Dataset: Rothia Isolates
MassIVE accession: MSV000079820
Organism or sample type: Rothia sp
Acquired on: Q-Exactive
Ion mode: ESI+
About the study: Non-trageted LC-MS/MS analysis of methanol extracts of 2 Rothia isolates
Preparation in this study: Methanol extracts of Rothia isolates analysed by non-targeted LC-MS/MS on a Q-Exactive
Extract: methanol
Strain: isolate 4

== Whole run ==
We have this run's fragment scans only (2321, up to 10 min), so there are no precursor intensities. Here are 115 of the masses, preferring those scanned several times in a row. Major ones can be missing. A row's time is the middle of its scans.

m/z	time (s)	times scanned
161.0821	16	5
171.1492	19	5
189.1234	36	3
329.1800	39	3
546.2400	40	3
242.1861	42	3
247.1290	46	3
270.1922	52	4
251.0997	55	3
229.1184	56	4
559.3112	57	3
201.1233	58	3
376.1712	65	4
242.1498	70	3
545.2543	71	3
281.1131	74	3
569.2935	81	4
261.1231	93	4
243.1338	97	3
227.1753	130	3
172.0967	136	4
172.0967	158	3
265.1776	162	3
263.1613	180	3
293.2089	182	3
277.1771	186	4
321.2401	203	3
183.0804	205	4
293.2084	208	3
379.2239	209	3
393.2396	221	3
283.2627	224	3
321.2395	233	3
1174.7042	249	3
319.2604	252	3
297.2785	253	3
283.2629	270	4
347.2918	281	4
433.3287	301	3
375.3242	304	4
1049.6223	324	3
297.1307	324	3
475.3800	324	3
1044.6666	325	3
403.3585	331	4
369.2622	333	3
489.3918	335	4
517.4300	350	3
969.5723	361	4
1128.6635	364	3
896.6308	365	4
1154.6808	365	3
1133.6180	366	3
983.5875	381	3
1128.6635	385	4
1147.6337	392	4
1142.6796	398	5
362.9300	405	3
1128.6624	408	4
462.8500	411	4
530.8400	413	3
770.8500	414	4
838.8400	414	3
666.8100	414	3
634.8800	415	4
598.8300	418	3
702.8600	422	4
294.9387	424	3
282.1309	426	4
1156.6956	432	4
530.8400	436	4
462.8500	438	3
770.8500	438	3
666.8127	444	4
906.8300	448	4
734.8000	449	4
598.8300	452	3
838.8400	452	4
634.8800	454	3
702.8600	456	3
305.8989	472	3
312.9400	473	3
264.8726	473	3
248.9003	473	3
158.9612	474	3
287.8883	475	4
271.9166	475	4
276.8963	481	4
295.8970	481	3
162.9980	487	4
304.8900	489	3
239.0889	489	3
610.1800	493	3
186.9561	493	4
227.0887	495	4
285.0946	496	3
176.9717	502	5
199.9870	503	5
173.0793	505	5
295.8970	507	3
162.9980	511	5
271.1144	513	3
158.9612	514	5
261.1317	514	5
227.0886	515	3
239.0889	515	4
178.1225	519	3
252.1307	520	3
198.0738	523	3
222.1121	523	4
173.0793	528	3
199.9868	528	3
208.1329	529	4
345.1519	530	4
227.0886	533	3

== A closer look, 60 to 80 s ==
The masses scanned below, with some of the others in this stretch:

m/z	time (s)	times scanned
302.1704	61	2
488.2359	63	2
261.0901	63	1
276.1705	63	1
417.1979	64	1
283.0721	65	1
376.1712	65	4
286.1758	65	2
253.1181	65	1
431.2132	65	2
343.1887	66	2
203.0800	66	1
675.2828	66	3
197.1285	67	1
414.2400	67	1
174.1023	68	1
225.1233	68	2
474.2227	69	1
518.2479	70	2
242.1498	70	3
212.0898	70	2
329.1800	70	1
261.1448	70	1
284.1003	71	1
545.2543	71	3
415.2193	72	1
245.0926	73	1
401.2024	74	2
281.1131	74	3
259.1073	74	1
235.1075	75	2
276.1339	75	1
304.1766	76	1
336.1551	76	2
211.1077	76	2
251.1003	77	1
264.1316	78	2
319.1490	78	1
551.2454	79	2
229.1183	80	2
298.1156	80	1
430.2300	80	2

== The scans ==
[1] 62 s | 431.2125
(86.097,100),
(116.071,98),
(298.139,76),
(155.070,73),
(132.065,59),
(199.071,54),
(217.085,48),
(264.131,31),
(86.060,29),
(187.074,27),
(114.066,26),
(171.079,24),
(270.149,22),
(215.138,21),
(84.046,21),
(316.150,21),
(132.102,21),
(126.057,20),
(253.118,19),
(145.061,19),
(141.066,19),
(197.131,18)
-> C18H31N4O8+; most likely C18H30N4O8 as [M+H]+. No structure assigned. (p = 0.96).
Peak assignments:
86.060 C4H8NO+
86.097 C5H12N+
114.066 C4H8N3O+
116.071 C5H10NO2+
132.065 C5H10NO3+
132.102 C6H14NO2+
141.066 C6H9N2O2+
145.061 C5H9N2O3+
155.070 C8H11O3+
171.079 C10H9N3+•
187.074 C10H9N3O+•
199.071 C8H11N2O4+
215.138 C10H19N2O3+
217.085 C11H11N3O2+•
253.118 C12H17N2O4+
270.149 C17H20NO2+
298.139 C13H20N3O5+
316.150 C13H22N3O6+

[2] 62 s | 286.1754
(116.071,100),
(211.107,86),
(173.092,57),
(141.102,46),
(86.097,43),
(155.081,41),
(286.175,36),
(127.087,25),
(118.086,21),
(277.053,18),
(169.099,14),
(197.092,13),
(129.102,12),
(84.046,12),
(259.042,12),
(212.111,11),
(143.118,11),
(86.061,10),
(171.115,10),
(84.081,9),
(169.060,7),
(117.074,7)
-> C13H24N3O4+; most likely C13H23N3O4 as [M+H]+. No structure assigned. (p = 0.83). Class: Carboxylic acids and derivatives.
Ranked candidates for C13H23N3O4 [M+H]+:
0.32 CC(C)CC(N)C(=O)NCC(=O)N1CCCC1C(=O)O
0.19 Ile-Gly-Pro, CCC(C)C(N)C(=O)NCC(=O)N1CCCC1C(=O)O
0.04 Gly-Leu-Pro, CC(C)CC(NC(=O)CN)C(=O)N1CCCC1C(=O)O
0.45 something else
Peak assignments:
84.081 C5H10N+
86.061 C4H8NO+
86.097 C5H12N+
116.071 C5H10NO2+
118.086 C5H12NO2+
127.087 C6H11N2O+
129.102 C6H13N2O+
141.102 C7H13N2O+
143.118 C7H15N2O+
155.081 C7H11N2O2+
169.060 C7H9N2O3+
173.092 C7H13N2O3+
197.092 C9H13N2O3+ (C4H11NO lost)
211.107 C10H15N2O3+ (C3H9NO lost)
286.175 C13H24N3O4+ (precursor)

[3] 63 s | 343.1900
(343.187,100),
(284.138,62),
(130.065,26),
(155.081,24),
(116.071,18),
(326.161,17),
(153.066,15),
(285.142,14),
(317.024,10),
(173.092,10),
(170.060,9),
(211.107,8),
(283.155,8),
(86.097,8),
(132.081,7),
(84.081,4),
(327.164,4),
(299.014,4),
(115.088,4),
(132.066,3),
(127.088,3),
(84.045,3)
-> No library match. No confident formula. Low-mass fragments fit 155.081 C7H11N2O2+, 153.066 C7H9N2O2+, 132.081 C9H10N+, 132.066 C5H10NO3+, 130.065 C9H8N+, 116.071 C5H10NO2+, 86.097 C5H12N+, 84.081 C5H10N+, 84.045 C4H6NO+. Commonly read as 130.065 (indole methylene), though other structures fit.

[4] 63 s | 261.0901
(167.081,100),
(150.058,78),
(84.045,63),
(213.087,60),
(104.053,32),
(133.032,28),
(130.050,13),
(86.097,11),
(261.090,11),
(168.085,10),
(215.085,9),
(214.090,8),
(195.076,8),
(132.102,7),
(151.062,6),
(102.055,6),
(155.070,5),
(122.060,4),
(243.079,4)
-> PyroGlu-Met, C10H16N2O4S, [M+H]+, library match (level 2). SMILES CSCCC(NC(=O)C1CCC(=O)N1)C(=O)O.
Peak assignments:
84.045 C4H6NO+ from *C1CCC(=O)N1
86.097 C5H12N+
102.055 C4H8NO2+
104.053 C4H10NS+
122.060 C7H8NO+
130.050 C5H8NO3+
132.102 C6H14NO2+
133.032 C5H9O2S+ from *C(CCSC)C(=O)O
150.058 C5H12NO2S+ from *NC(CCSC)C(=O)O
155.070 C8H11O3+
167.081 C8H11N2O2+ (C2H6O2S lost)
195.076 C9H11N2O3+
213.087 C9H13N2O4+ (CH4S lost)
215.085 C9H15N2O2S+ (CH2O2 lost)
243.079 C10H15N2O3S+ (H2O lost)
261.090 C10H17N2O4S+ (precursor)

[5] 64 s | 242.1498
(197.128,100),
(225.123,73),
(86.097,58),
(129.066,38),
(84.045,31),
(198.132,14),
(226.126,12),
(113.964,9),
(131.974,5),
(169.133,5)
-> [M+H]+ of C11H19N3O3; a weak lead is CC(C)CC1NC(=O)C(CCC(N)=O)NC1=O or something close to it. (p = 0.62).
Peak assignments:
84.045 C4H6NO+
86.097 C5H12N+
129.066 C5H9N2O2+
169.133 C9H17N2O+ (C2H3NO2 lost)
197.128 C10H17N2O2+ (CH3NO lost)
225.123 C11H17N2O3+ (NH3 lost)

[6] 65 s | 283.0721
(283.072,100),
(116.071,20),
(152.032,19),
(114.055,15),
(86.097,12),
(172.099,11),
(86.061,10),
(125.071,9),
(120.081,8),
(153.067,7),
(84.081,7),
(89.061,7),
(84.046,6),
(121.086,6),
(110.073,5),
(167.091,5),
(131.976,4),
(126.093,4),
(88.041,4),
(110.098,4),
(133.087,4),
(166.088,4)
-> Elutes with scan 4, and the two masses fit one molecule, C10H16N2O4S, as [M+H]+ there and [M+Na]+ here. That would make the ion C10H16N2NaO4S+.
Peak assignments:
84.081 C5H10N+
86.061 C4H8NO+
86.097 C5H12N+
114.055 C5H8NO2+
116.071 C5H10NO2+
120.081 C8H10N+
121.086 C5H13O3+
125.071 C6H9N2O+
131.976 C3H2NO3S+
152.032 C5H7NNaO3+
283.072 C10H16N2NaO4S+ (precursor)

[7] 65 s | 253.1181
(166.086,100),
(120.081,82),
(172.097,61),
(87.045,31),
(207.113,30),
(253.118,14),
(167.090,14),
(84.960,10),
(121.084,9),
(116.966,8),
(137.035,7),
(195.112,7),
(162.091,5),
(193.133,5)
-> Composition C12H17N2O4+; not identified further. (p = 1.00).
Peak assignments:
87.045 C4H7O2+
120.081 C8H10N+
137.035 C6H5N2O2+
162.091 C10H12NO+ (C2H5NO3 lost)
166.086 C9H12NO2+ (C3H5NO2 lost)
172.097 C8H14NO3+ (C4H3NO lost)
195.112 C10H15N2O2+ (C2H2O2 lost)
207.113 C11H15N2O2+ (CH2O2 lost)
253.118 C12H17N2O4+ (precursor)

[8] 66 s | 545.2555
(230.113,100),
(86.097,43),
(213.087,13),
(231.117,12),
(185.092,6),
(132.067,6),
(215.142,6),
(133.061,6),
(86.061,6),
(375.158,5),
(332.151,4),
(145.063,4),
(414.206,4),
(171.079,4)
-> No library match. No confident formula. Low-mass fragments fit 86.097 C5H12N+, 86.061 C4H8NO+. Commonly read as 86.097 (leucine or isoleucine immonium), though other structures fit.

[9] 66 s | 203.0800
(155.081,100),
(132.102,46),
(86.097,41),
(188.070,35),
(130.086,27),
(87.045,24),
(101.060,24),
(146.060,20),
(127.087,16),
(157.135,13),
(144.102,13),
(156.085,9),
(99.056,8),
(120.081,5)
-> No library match. No confident formula. Low-mass fragments fit 155.081 C7H11N2O2+, 130.086 C6H12NO2+, 127.087 C6H11N2O+, 120.081 C8H10N+, 101.060 C5H9O2+, 99.056 C4H7N2O+, 87.045 C4H7O2+.

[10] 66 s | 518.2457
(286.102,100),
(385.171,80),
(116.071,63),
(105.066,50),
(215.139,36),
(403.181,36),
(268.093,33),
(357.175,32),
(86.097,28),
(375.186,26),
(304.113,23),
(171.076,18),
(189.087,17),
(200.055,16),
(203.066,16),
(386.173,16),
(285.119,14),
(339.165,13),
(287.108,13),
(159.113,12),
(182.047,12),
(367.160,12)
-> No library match. No confident formula. Low-mass fragments fit 171.076 C7H11N2O3+, 159.113 C7H15N2O2+, 116.071 C5H10NO2+, 105.066 C3H9N2O2+, 86.097 C5H12N+. Commonly read as 86.097 (leucine or isoleucine immonium), though other structures fit.

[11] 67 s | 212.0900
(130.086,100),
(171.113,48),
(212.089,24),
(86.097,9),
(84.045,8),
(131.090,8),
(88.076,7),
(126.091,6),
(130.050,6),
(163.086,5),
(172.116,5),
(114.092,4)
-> C8H15NNaO4+; most likely C8H15NO4 as [M+Na]+. No structure assigned. This scan alone may not settle the call. (p = 0.86).
Ranked candidates for C8H15NO4 [M+Na]+:
0.16 CC(=O)OCCN(CCO)C(C)=O (in silico)
0.03 2-(2-acetyloxyethylamino)ethyl acetate, CC(=O)OCCNCCOC(C)=O
0.81 something else
Peak assignments:
84.045 C4H6NO+
86.097 C5H12N+
88.076 C4H10NO+
114.092 C6H12NO+ (C2H3NaO3 lost)
126.091 C7H12NO+ (CH3NaO3 lost)
130.050 C5H8NO3+ (C3H7NaO lost)
130.086 C6H12NO2+ (C2H3NaO2 lost)
212.089 C8H15NNaO4+ (precursor)

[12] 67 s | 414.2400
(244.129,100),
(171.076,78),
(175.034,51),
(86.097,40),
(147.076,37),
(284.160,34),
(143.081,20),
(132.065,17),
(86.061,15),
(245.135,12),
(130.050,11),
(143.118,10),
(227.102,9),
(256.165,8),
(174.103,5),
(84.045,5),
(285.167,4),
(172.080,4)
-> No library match. No confident formula. Low-mass fragments fit 174.103 C10H12N3+, 171.076 C7H11N2O3+, 147.076 C5H11N2O3+, 143.118 C7H15N2O+, 143.081 C6H11N2O2+, 132.065 C5H10NO3+, 130.050 C5H8NO3+, 86.097 C5H12N+, 86.061 C4H8NO+. Commonly read as 86.097 (leucine or isoleucine immonium), though other structures fit.

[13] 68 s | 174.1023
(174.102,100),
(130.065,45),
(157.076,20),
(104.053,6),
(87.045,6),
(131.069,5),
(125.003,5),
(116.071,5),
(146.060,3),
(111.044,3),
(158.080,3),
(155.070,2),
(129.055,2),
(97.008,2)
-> Best ion formula, uncertain: C10H12N3+. The call may need more than this one scan. (p = 0.84).
Ranked candidates for C10H11N3 [M+H]+:
0.48 2-(1H-indol-3-yl)ethanimidamide, N=C(N)Cc1c[nH]c2ccccc12
0.03 1,2-dihydroisoquinoline-1-carboximidamide, N=C(N)C1NC=Cc2ccccc21
0.49 something else
Peak assignments:
130.065 C9H8N+ (CH4N2 lost)
157.076 C10H9N2+ (NH3 lost)
174.102 C10H12N3+ (precursor)

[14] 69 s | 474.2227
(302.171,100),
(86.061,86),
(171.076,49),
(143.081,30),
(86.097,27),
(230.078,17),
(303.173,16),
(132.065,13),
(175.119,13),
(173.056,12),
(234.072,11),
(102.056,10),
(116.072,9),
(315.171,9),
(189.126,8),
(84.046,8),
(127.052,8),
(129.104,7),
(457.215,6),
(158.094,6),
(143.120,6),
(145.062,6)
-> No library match. Candidate ion formulas, none certain: C24H32N3O7+ 0.22. Low-mass fragments fit 173.056 C6H9N2O4+, 171.076 C7H11N2O3+, 143.081 C6H11N2O2+, 132.065 C5H10NO3+, 86.097 C5H12N+, 86.061 C4H8NO+. Commonly read as 86.097 (leucine or isoleucine immonium), though other structures fit.

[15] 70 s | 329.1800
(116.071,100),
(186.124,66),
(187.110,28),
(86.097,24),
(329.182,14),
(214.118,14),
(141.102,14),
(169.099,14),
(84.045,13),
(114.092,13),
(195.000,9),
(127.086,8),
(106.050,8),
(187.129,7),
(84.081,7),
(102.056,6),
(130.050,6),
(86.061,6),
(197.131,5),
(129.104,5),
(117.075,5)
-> Best ion formula, uncertain: C14H25N4O5+. (p = 0.74).
Peak assignments:
84.045 C4H6NO+
84.081 C5H10N+
86.061 C4H8NO+
86.097 C5H12N+
106.050 C3H8NO3+
114.092 C6H12NO+
116.071 C5H10NO2+
127.086 C6H11N2O+
130.050 C5H8NO3+
141.102 C7H13N2O+
186.124 C8H16N3O2+
187.110 C11H13N3+•
214.118 C9H16N3O3+
329.182 C14H25N4O5+ (precursor)

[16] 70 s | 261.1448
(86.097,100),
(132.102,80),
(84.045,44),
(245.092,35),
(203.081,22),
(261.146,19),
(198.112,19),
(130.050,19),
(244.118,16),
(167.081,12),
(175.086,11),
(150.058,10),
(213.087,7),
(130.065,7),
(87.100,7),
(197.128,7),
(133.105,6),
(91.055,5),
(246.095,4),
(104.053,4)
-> [M+H]+ of C11H20N2O5. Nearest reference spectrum gamma-Glutamylleucine, CC(C)CC(NC(=O)CCC(N)C(=O)O)C(=O)O; the fit is partial, so an isomer is as likely.
Peak assignments:
84.045 C4H6NO+
86.097 C5H12N+
130.050 C5H8NO3+
132.102 C6H14NO2+
198.112 C10H16NO3+ (CH5NO2 lost)
244.118 C11H18NO5+ (NH3 lost)
261.146 C11H21N2O5+ (precursor)

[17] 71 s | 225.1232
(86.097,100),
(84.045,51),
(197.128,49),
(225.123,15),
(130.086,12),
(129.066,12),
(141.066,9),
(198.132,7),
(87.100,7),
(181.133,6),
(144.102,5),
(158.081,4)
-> Elutes with scan 5, and together they fit one molecule, C11H19N3O3, as [M+H]+ there and [M+H-NH3]+ here. The ion is then C11H17N2O3+.
Ranked candidates:
0.14 Pyroglutamylleucine, CC(C)CC(NC(=O)C1CCC(=O)N1)C(=O)O as [M+H-H2O]+
0.13 CC(C)CC1NC(=O)C(CCC(=O)O)NC1=O as [M+H-H2O]+
0.03 CC(C)CC1NC(=O)C2CC(=O)CN2C1=O as [M+H]+ (in silico)
0.70 something else
Peak assignments:
84.045 C4H6NO+
86.097 C5H12N+
129.066 C5H9N2O2+ (C6H8O lost)
130.086 C6H12NO2+ (C5H5NO lost)
141.066 C6H9N2O2+ (C5H8O lost)
144.102 C7H14NO2+ (C4H3NO lost)
158.081 C7H12NO3+ (C4H5N lost)
181.133 C10H17N2O+ (CO2 lost)
197.128 C10H17N2O2+ (CO lost)
225.123 C11H17N2O3+ (precursor)

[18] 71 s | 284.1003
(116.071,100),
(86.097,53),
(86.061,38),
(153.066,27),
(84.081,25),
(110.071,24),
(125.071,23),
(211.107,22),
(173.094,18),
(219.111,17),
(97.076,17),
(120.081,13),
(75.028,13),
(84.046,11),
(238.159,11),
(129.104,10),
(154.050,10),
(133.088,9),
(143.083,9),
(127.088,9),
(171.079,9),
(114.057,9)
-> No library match. No confident formula. Low-mass fragments fit 154.050 C7H8NO3+, 153.066 C7H9N2O2+, 125.071 C6H9N2O+, 120.081 C8H10N+, 116.071 C5H10NO2+, 110.071 C5H8N3+, 97.076 C5H9N2+, 86.097 C5H12N+, 86.061 C4H8NO+, 84.081 C5H10N+. Commonly read as 110.071 (histidine immonium), 86.097 (leucine or isoleucine immonium), 84.081 (lysine or pipecolate immonium), though other structures fit.

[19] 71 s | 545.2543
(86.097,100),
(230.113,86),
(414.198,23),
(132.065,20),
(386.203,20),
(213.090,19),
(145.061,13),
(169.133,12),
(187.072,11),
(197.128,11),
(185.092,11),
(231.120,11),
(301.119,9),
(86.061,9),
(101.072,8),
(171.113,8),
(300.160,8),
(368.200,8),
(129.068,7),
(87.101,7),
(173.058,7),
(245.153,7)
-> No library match. No confident formula. Low-mass fragments fit 171.113 C8H15N2O2+, 169.133 C9H17N2O+, 145.061 C5H9N2O3+, 132.065 C5H10NO3+, 86.097 C5H12N+, 86.061 C4H8NO+. Commonly read as 86.097 (leucine or isoleucine immonium), though other structures fit.

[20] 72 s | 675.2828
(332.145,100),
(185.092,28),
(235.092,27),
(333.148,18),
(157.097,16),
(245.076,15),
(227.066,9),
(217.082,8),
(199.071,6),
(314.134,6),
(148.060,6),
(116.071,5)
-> Composition C27H43N6O14+; not identified further. (p = 0.99).
Peak assignments:
116.071 C5H10NO2+
148.060 C5H10NO4+
157.097 C7H13N2O2+
185.092 C8H13N2O3+
199.071 C8H11N2O4+
217.082 C8H13N2O5+
227.066 C9H11N2O5+
235.092 C8H15N2O6+
245.076 C9H13N2O6+
314.134 C13H20N3O6+

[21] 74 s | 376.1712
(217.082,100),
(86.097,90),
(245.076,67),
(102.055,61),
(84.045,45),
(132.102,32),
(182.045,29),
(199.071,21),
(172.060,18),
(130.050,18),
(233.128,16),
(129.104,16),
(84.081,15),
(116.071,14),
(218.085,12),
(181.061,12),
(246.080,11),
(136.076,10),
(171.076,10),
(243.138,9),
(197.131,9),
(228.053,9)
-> C15H26N3O8+; most likely C15H25N3O8 as [M+H]+. No structure assigned. (p = 0.97).
Ranked candidates for C15H25N3O8 [M+H]+:
0.09 Asp-Glu-Ile, CCC(C)C(NC(=O)C(CCC(=O)O)NC(=O)C(N)CC(=O)O)C(=O)O
0.08 Asp-Glu-Leu, CC(C)CC(NC(=O)C(CCC(=O)O)NC(=O)C(N)CC(=O)O)C(=O)O
0.83 something else
Peak assignments:
84.045 C4H6NO+
84.081 C5H10N+
86.097 C5H12N+
102.055 C4H8NO2+
116.071 C5H10NO2+
130.050 C5H8NO3+
132.102 C6H14NO2+
136.076 C8H10NO+
171.076 C7H11N2O3+
172.060 C7H10NO4+
181.061 C8H9N2O3+
182.045 C8H8NO4+
199.071 C8H11N2O4+
217.082 C8H13N2O5+
233.128 C13H17N2O2+
245.076 C9H13N2O6+

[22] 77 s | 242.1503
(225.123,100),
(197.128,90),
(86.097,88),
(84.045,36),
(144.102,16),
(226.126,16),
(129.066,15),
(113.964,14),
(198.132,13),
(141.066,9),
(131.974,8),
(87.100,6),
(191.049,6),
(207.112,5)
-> [M+H]+ of C11H19N3O3; a weak lead is CC(C)CC1NC(=O)C(CCC(N)=O)NC1=O or something close to it. (p = 0.62).
Peak assignments:
84.045 C4H6NO+
86.097 C5H12N+
129.066 C5H9N2O2+
141.066 C6H9N2O2+
144.102 C7H14NO2+ (C4H6N2O lost)
197.128 C10H17N2O2+ (CH3NO lost)
207.112 C11H15N2O2+ (H2O + NH3 lost)
225.123 C11H17N2O3+ (NH3 lost)

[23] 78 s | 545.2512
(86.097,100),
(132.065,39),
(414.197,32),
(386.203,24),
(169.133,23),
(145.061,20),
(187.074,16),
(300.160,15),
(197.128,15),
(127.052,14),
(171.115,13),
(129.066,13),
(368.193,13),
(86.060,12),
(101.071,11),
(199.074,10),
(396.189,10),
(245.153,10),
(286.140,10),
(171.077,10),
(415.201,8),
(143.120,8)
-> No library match. No confident formula. Low-mass fragments fit 171.077 C7H11N2O3+, 169.133 C9H17N2O+, 145.061 C5H9N2O3+, 132.065 C5H10NO3+, 129.066 C5H9N2O2+, 101.071 C4H9N2O+, 86.097 C5H12N+, 86.060 C4H8NO+. Commonly read as 86.097 (leucine or isoleucine immonium), though other structures fit.

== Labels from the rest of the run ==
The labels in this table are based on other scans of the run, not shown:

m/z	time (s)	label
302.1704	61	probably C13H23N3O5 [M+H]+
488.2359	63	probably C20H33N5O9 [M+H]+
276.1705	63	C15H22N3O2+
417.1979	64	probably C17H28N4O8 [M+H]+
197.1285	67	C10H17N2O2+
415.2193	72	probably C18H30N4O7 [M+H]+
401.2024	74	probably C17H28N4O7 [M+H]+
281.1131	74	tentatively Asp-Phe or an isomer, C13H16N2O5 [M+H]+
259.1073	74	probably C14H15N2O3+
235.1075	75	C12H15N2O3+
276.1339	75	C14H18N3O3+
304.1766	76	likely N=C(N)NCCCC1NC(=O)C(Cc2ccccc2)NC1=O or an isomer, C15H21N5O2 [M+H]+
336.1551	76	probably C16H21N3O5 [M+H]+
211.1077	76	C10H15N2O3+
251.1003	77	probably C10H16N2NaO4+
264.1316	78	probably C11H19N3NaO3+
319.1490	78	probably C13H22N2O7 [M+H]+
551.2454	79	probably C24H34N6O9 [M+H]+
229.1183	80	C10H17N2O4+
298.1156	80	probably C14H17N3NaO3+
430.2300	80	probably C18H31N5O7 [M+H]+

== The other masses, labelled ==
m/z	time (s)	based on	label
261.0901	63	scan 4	putatively PyroGlu-Met, C10H16N2O4S [M+H]+
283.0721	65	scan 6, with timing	probably [M+Na]+ of the molecule that gives 261.0901 (putatively PyroGlu-Met)
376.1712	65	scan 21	probably C15H25N3O8 [M+H]+
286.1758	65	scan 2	probably C13H23N3O4 [M+H]+
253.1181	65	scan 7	C12H17N2O4+
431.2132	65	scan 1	probably C18H30N4O8 [M+H]+
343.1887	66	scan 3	not assigned
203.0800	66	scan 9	not assigned
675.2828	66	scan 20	C27H43N6O14+
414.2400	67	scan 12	not assigned
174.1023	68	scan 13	tentatively C10H12N3+
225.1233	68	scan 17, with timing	probably [M+H-NH3]+ of the molecule that gives 242.1498 (tentatively CC(C)CC1NC(=O)C(CCC(N)=O)NC1=O or an isomer)
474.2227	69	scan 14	not assigned
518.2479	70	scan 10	not assigned
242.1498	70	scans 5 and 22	tentatively CC(C)CC1NC(=O)C(CCC(N)=O)NC1=O or an isomer, C11H19N3O3 [M+H]+
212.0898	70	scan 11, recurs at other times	probably C8H15NO4 [M+Na]+ (perhaps background, or a peak's tail)
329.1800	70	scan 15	tentatively C14H25N4O5+
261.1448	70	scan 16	tentatively gamma-Glutamylleucine or an isomer, C11H20N2O5 [M+H]+
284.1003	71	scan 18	not assigned
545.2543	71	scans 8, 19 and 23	not assigned
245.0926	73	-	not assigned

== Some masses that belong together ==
- At 63 s, 2 masses probably come from one molecule, putatively PyroGlu-Met (C10H16N2O4S): 261.0901 [M+H]+ and 283.0721 [M+Na]+.
- At 70 s, 2 masses probably come from one molecule, tentatively CC(C)CC1NC(=O)C(CCC(N)=O)NC1=O or an isomer (C11H19N3O3): 242.1498 [M+H]+ and 225.1233 [M+H-NH3]+.